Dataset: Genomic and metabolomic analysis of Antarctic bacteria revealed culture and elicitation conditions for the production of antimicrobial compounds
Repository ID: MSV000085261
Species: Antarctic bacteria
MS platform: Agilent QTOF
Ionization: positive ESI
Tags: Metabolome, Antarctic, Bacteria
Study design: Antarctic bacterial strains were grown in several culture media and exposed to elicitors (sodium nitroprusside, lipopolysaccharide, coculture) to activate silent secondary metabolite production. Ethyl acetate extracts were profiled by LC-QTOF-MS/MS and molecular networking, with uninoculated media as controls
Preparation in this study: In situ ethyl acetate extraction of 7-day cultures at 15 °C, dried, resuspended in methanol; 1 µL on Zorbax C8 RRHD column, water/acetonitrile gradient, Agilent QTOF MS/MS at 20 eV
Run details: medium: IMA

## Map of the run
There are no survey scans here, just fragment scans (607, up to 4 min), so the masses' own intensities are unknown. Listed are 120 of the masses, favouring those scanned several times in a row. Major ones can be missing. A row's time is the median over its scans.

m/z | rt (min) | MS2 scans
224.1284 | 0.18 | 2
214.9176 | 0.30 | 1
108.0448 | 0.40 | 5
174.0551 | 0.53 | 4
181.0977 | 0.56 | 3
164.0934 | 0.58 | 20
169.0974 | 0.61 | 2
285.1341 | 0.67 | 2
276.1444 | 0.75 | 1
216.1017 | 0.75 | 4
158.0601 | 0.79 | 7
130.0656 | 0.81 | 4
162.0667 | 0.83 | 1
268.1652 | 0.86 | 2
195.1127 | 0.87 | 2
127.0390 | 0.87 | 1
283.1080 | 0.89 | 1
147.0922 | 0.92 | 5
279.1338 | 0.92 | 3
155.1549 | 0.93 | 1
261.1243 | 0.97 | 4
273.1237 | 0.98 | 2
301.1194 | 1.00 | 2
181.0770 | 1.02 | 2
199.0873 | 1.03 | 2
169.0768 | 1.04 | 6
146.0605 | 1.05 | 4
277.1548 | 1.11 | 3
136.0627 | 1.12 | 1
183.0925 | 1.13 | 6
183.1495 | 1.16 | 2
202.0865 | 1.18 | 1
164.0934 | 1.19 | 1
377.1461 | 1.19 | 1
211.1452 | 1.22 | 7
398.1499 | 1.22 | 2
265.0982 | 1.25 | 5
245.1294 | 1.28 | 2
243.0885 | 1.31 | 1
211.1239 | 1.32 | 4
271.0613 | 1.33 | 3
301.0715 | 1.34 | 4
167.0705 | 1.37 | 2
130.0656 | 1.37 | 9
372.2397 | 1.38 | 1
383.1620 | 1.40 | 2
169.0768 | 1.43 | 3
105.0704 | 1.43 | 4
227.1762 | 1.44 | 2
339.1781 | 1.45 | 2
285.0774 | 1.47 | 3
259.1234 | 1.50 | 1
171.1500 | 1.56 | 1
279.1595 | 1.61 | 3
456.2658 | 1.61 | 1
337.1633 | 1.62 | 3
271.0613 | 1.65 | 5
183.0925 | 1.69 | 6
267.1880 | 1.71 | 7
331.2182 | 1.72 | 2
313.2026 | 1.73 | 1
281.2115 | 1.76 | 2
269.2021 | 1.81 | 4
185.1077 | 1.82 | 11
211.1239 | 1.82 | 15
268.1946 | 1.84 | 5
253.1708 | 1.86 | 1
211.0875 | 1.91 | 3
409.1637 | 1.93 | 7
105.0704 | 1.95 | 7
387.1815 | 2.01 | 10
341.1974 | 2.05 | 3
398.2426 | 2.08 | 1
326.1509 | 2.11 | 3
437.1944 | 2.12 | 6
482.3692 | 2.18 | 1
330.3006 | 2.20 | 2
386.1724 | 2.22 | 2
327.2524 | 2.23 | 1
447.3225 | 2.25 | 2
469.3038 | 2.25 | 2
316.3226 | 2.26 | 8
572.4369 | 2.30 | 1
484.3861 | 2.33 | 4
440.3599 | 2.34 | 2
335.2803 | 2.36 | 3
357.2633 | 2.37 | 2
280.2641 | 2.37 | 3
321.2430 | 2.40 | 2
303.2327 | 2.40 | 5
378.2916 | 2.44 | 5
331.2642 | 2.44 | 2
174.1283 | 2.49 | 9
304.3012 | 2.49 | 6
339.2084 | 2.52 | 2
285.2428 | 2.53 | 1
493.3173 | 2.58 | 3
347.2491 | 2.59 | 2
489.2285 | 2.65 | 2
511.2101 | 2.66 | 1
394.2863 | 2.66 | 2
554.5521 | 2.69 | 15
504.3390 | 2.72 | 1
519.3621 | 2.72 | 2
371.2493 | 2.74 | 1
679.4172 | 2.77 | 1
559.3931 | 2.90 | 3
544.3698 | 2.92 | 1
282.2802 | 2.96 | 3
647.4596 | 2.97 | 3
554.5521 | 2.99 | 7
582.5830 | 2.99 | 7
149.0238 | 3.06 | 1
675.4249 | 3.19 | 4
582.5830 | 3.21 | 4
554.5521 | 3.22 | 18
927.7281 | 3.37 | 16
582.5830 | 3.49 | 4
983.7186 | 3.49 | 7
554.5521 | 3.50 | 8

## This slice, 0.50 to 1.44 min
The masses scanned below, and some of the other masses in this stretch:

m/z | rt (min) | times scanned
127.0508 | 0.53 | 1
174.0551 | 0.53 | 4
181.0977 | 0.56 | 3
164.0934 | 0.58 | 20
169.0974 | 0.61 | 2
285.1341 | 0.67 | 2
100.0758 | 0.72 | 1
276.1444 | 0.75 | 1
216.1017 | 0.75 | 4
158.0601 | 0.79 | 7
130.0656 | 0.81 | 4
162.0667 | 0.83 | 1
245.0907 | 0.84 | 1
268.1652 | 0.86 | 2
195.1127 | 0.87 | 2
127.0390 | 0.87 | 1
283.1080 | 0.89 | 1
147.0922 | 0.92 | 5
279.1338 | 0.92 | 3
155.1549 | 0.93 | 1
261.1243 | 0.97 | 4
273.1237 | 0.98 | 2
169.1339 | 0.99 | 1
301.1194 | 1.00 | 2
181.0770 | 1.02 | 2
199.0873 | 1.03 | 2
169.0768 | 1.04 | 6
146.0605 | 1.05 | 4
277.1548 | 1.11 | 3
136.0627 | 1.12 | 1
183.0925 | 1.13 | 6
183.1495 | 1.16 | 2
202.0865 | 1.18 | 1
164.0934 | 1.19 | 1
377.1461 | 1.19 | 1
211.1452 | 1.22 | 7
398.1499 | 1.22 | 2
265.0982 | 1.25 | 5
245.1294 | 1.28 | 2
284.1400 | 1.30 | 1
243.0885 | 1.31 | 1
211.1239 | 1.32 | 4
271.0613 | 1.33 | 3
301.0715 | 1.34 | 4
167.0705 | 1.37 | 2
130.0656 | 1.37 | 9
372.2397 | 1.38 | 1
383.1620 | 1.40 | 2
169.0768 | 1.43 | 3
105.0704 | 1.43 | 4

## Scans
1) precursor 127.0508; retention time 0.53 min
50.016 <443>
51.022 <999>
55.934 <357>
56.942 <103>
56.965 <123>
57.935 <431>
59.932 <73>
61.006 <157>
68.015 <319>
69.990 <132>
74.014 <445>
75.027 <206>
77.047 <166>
Likely formula C5H6N2O2 ([M+H]+, ion C5H7N2O2+). Some main peaks are unassigned, so the spectrum may be mixed.

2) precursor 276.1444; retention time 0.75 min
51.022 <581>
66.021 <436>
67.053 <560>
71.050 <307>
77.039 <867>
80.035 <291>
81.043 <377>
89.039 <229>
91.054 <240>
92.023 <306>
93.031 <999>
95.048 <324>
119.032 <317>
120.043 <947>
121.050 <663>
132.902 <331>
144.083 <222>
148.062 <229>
Fragments with one fitting formula: 91.054 C7H7+, 89.039 C7H5+, 77.039 C6H5+, 71.050 C4H7O+. Possible markers: 91.054 (benzyl or tropylium). No confident formula. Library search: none.

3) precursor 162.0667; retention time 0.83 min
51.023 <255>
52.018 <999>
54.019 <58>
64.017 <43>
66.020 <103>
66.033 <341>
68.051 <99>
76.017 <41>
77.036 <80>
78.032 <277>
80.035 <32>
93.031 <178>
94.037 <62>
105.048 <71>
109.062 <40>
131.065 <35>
Likely formula C8H7N3O ([M+H]+, ion C8H8N3O+). This scan alone may not settle the call.
Peak formulas, by exact mass: 51.023: C4H3+; 52.018: C3H2N+; 64.017: C4H2N+ (loss of C4H6N2O); 66.033: C4H4N+ (loss of C4H4N2O); 68.051: C4H6N+ (loss of C4H2N2O)

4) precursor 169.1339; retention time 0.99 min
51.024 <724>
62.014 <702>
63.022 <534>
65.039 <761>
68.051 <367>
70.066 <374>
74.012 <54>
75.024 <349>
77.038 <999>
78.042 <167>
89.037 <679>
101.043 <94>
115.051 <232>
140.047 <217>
Tentative composition C9H17N2O+. Another ion of the same compound would help confirm this.
Peak formulas, by exact mass: 51.024: C4H3+; 63.022: C5H3+; 65.039: C5H5+; 70.066: C4H8N+ (loss of C5H9NO); 77.038: C6H5+

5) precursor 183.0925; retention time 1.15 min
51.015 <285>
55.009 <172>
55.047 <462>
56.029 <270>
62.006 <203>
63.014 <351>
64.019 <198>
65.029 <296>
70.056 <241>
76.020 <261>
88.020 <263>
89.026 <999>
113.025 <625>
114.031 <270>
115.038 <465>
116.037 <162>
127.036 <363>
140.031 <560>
Tentative composition C12H11N2+. This scan alone may not settle the call. Some main peaks are unassigned, so the spectrum may be mixed.

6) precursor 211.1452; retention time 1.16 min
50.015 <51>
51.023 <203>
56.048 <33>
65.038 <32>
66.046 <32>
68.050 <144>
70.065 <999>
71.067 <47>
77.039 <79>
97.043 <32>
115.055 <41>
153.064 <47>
[M+H]+ of C11H18N2O2; a weak lead is Cyclo(proline-leucine), CC(C)CC1NC(=O)C2CCCN2C1=O or something close to it.
Peak formulas, by exact mass: 51.023: C4H3+; 68.050: C4H6N+; 70.065: C4H8N+; 77.039: C6H5+; 115.055: C9H7+; 153.064: C7H9N2O2+ (loss of C4H10)

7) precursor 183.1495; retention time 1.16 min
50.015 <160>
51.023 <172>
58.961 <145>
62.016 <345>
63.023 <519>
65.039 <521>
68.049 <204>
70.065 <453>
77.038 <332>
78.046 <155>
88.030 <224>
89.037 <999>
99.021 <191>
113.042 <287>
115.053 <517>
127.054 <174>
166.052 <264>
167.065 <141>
Likely formula C10H18N2O ([M+H]+, ion C10H19N2O+). This scan alone may not settle the call.
Peak formulas, by exact mass: 51.023: C4H3+; 63.023: C5H3+; 65.039: C5H5+; 68.049: C4H6N+; 70.065: C4H8N+; 77.038: C6H5+; 89.037: C7H5+

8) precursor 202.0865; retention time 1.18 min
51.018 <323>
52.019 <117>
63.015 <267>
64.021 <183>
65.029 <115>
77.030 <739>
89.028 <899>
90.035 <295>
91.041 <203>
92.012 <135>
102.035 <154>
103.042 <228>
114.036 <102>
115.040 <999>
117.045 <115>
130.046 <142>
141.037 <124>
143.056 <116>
Tentative composition C12H12NO2+. This scan alone may not settle the call. Some main peaks are unassigned, so the spectrum may be mixed.

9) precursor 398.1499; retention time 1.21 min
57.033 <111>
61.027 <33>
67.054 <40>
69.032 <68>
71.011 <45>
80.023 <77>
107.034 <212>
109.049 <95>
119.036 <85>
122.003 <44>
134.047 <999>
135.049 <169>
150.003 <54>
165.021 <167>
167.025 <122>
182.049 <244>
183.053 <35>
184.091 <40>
Likely formula C16H23N5O5S ([M+H]+, ion C16H24N5O5S+).
Peak formulas, by exact mass: 57.033: C3H5O+; 69.032: C4H5O+; 71.011: C3H3O2+; 80.023: C3H2N3+; 119.036: C5H3N4+; 134.047: C5H4N5+
Chance of each structure for C16H23N5O5S [M+H]+: 2-Methylthioribosyl-trans-zeatin, CSc1nc(NCC=C(C)CO)c2ncn(C3OC(CO)C(O)C3O)c2n1 (0.14); C=C(C)CC(O)Nc1nc(SC)nc2c1ncn2C1OC(CO)C(O)C1O (0.04); none of these (0.82)

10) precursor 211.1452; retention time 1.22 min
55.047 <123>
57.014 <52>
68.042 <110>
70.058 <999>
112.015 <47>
Tentative composition C11H19N2O2+. This scan alone may not settle the call. Some main peaks are unassigned, so the spectrum may be mixed.

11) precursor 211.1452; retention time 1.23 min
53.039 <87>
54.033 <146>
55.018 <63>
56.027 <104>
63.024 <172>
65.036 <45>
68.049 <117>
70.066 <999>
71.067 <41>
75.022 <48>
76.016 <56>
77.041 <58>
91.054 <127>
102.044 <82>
Likely formula C11H18N2O2 ([M+H]+, ion C11H19N2O2+).
Peak formulas, by exact mass: 53.039: C4H5+; 54.033: C3H4N+; 55.018: C3H3O+; 63.024: C5H3+; 68.049: C4H6N+; 70.066: C4H8N+; 91.054: C7H7+
Chance of each structure for C11H18N2O2 [M+H]+: Cyclo(proline-leucine), CC(C)CC1NC(=O)C2CCCN2C1=O (0.18); none of these (0.82)

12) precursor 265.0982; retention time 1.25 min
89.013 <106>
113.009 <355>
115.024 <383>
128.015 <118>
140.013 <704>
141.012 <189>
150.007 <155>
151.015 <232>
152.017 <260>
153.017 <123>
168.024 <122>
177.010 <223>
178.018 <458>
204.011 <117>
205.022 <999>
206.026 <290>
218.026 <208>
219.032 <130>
Composition C16H13N2O2+; not identified further. This scan alone may not settle the call. Some main peaks are unassigned, so the spectrum may be mixed.

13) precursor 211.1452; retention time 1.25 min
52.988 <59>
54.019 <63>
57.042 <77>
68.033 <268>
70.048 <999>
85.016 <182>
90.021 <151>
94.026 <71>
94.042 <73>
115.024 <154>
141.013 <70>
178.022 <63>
Tentative composition C11H19N2O2+. This scan alone may not settle the call. Some main peaks are unassigned, so the spectrum may be mixed.

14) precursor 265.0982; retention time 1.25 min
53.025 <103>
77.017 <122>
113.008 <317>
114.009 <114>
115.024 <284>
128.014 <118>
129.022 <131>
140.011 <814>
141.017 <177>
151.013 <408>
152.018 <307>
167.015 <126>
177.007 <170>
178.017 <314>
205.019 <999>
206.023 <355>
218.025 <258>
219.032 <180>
Composition C16H13N2O2+; not identified further. This scan alone may not settle the call. Some main peaks are unassigned, so the spectrum may be mixed.

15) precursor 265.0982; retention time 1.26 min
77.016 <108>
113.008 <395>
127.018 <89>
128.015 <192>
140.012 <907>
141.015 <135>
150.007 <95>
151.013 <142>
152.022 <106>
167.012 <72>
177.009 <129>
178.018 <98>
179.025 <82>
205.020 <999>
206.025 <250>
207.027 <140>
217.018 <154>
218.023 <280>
Tentative composition C16H13N2O2+. This scan alone may not settle the call. Some main peaks are unassigned, so the spectrum may be mixed.

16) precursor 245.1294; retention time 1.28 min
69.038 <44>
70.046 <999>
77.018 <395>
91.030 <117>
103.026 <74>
Tentative composition C14H17N2O2+. This scan alone may not settle the call. Some main peaks are unassigned, so the spectrum may be mixed.

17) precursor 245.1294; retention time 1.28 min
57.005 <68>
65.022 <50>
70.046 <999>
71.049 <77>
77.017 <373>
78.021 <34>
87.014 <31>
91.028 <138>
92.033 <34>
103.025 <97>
Tentative composition C14H17N2O2+. This scan alone may not settle the call. Some main peaks are unassigned, so the spectrum may be mixed.

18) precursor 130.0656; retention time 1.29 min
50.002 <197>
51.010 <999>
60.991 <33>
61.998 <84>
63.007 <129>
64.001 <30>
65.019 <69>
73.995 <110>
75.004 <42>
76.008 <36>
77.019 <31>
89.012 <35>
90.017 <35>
[M+H]+ of C9H7N, probably Quinoline, c1ccc2ncccc2c1.
Peak formulas, by exact mass: 50.002: C3N+ (loss of C6H8)
Chance of each structure for C9H7N [M+H]+: Quinoline, c1ccc2ncccc2c1 (0.74); Isoquinoline, c1ccc2cnccc2c1 (0.06); none of these (0.20)

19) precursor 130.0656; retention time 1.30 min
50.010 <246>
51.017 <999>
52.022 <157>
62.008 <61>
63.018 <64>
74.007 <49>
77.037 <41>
Tentative composition C9H8N+. Some main peaks are unassigned, so the spectrum may be mixed.

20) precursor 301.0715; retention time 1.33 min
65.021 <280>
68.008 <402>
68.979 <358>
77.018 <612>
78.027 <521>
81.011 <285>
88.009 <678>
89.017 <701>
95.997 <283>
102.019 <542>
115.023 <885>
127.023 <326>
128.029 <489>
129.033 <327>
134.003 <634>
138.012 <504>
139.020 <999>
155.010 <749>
Tentative composition C16H13O6+. This scan alone may not settle the call. Some main peaks are unassigned, so the spectrum may be mixed.

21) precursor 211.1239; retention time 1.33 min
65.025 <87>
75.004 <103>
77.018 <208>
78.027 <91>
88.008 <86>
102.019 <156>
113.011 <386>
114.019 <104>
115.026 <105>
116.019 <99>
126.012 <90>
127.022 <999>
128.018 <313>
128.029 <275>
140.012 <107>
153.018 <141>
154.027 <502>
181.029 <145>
Composition C14H15N2+; not identified further. This scan alone may not settle the call. Some main peaks are unassigned, so the spectrum may be mixed.

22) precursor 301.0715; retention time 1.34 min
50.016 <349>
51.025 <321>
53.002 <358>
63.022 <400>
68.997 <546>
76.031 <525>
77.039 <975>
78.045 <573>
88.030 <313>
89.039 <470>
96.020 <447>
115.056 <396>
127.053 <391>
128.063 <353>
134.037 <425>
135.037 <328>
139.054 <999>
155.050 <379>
Tentative composition C16H13O6+. This scan alone may not settle the call.
Peak formulas, by exact mass: 53.002: C3HO+; 63.022: C5H3+; 68.997: C3HO2+; 77.039: C6H5+; 89.039: C7H5+; 127.053: C10H7+; 139.054: C11H7+; 155.050: C11H7O+

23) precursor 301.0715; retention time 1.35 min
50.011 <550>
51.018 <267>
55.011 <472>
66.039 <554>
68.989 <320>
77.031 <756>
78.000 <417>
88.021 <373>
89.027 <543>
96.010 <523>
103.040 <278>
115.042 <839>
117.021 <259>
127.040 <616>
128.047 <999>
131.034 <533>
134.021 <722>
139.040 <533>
Composition C16H13O6+; not identified further. This scan alone may not settle the call. Some main peaks are unassigned, so the spectrum may be mixed.

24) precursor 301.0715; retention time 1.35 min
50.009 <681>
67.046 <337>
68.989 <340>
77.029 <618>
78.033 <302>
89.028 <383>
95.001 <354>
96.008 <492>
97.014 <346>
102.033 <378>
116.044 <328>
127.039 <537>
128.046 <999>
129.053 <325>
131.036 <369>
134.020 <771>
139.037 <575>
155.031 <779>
Composition C16H13O6+; not identified further. This scan alone may not settle the call. Some main peaks are unassigned, so the spectrum may be mixed.

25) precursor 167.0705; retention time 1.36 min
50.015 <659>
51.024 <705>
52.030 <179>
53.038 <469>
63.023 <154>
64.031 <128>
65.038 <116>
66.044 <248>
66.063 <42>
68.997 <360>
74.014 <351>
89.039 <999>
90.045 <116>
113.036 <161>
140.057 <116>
Likely formula C9H10O3 ([M+H]+, ion C9H11O3+).
Peak formulas, by exact mass: 51.024: C4H3+; 53.038: C4H5+; 63.023: C5H3+; 65.038: C5H5+; 68.997: C3HO2+ (loss of C6H10O); 89.039: C7H5+ (loss of C2H6O3)
Chance of each structure for C9H10O3 [M+H]+: 4-Methoxybenzyl formate, COc1ccc(COC=O)cc1 (0.19); Methyl 4-methoxybenzoate, COC(=O)c1ccc(OC)cc1 (0.04); 3-methoxycyclohepta-1,3,5-triene-1-carboxylic acid, COC1=CC=CCC(C(=O)O)=C1 (0.03); none of these (0.74)

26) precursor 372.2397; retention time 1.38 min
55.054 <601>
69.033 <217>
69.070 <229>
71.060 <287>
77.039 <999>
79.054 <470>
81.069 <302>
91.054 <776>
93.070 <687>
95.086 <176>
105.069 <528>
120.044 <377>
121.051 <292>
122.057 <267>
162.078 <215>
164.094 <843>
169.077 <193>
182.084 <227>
Tentative composition C25H30N3+. The call may need more than this one scan.
Peak formulas, by exact mass: 55.054: C4H7+; 69.070: C5H9+; 71.060: C3H7N2+; 77.039: C6H5+; 79.054: C6H7+; 81.069: C6H9+; 91.054: C7H7+; 93.070: C7H9+; 95.086: C7H11+; 105.069: C8H9+; 169.077: C11H9N2+
Chance of each structure: Gentian violet cation, CN(C)c1ccc(C(=C2C=CC(=[N+](C)C)C=C2)c2ccc(N(C)C)cc2)cc1 as [M]+ (0.48); methylrosaniline, CN(C)c1ccc(C(O)(c2ccc(N(C)C)cc2)c2ccc(N(C)C)cc2)cc1 as [M+H-H2O]+ (0.03); none of these (0.49)

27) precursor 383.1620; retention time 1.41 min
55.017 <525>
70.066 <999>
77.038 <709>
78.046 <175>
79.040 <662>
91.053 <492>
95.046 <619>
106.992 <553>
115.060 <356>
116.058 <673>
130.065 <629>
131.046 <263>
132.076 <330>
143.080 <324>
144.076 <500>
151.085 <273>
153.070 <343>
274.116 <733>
Fragments with one fitting formula: 70.066 C4H8N+, 55.017 C3H3O+. Possible markers: 70.066 (proline immonium). No confident formula. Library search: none.

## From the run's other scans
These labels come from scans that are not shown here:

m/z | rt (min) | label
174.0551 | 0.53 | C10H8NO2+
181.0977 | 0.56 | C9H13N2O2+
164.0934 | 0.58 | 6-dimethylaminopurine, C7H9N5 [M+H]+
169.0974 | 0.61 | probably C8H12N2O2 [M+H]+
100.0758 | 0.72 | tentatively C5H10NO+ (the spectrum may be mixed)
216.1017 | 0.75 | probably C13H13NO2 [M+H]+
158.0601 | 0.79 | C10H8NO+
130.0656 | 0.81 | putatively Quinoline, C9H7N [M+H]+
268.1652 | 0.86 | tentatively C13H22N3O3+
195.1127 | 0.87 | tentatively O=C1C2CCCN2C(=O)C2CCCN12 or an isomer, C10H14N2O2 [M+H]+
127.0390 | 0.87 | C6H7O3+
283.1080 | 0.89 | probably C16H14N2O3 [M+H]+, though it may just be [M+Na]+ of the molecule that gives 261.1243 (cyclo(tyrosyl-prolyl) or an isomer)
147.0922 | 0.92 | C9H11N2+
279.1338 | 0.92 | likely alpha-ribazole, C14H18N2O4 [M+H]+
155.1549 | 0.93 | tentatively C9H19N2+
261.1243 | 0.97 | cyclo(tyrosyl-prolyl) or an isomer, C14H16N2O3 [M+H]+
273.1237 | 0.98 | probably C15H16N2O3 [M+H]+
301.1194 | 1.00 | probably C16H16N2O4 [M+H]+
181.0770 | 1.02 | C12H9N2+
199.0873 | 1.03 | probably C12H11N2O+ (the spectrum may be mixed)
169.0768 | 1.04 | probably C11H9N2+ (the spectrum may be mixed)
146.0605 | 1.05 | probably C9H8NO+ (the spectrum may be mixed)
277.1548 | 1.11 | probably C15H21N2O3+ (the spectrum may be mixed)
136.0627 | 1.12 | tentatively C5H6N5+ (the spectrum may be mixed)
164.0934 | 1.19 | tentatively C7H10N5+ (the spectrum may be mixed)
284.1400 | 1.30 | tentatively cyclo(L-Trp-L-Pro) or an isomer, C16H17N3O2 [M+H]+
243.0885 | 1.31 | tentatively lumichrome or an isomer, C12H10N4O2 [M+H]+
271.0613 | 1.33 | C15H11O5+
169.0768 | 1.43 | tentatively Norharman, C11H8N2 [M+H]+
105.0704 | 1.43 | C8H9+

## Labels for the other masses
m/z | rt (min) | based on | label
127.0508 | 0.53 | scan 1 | probably C5H6N2O2 [M+H]+ (the spectrum may be mixed)
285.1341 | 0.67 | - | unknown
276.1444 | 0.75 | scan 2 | unknown
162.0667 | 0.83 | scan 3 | probably C8H7N3O [M+H]+
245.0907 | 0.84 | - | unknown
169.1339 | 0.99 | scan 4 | tentatively C9H17N2O+
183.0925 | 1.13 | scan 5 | tentatively C12H11N2+ (the spectrum may be mixed)
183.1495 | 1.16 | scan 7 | probably C10H18N2O [M+H]+
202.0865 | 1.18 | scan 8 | tentatively C12H12NO2+ (the spectrum may be mixed)
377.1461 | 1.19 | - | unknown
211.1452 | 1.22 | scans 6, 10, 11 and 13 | tentatively Cyclo(proline-leucine) or an isomer, C11H18N2O2 [M+H]+
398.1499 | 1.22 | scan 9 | probably C16H23N5O5S [M+H]+
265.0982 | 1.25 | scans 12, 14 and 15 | probably C16H13N2O2+ (the spectrum may be mixed)
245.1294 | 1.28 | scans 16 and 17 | tentatively C14H17N2O2+ (the spectrum may be mixed)
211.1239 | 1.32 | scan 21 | probably C14H15N2+ (the spectrum may be mixed)
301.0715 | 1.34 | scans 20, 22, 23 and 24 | tentatively C16H13O6+ (the spectrum may be mixed)
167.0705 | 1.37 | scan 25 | probably C9H10O3 [M+H]+
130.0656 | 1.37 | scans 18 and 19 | likely Quinoline, C9H7N [M+H]+
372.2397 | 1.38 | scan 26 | tentatively C25H30N3+
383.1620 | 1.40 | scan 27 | unknown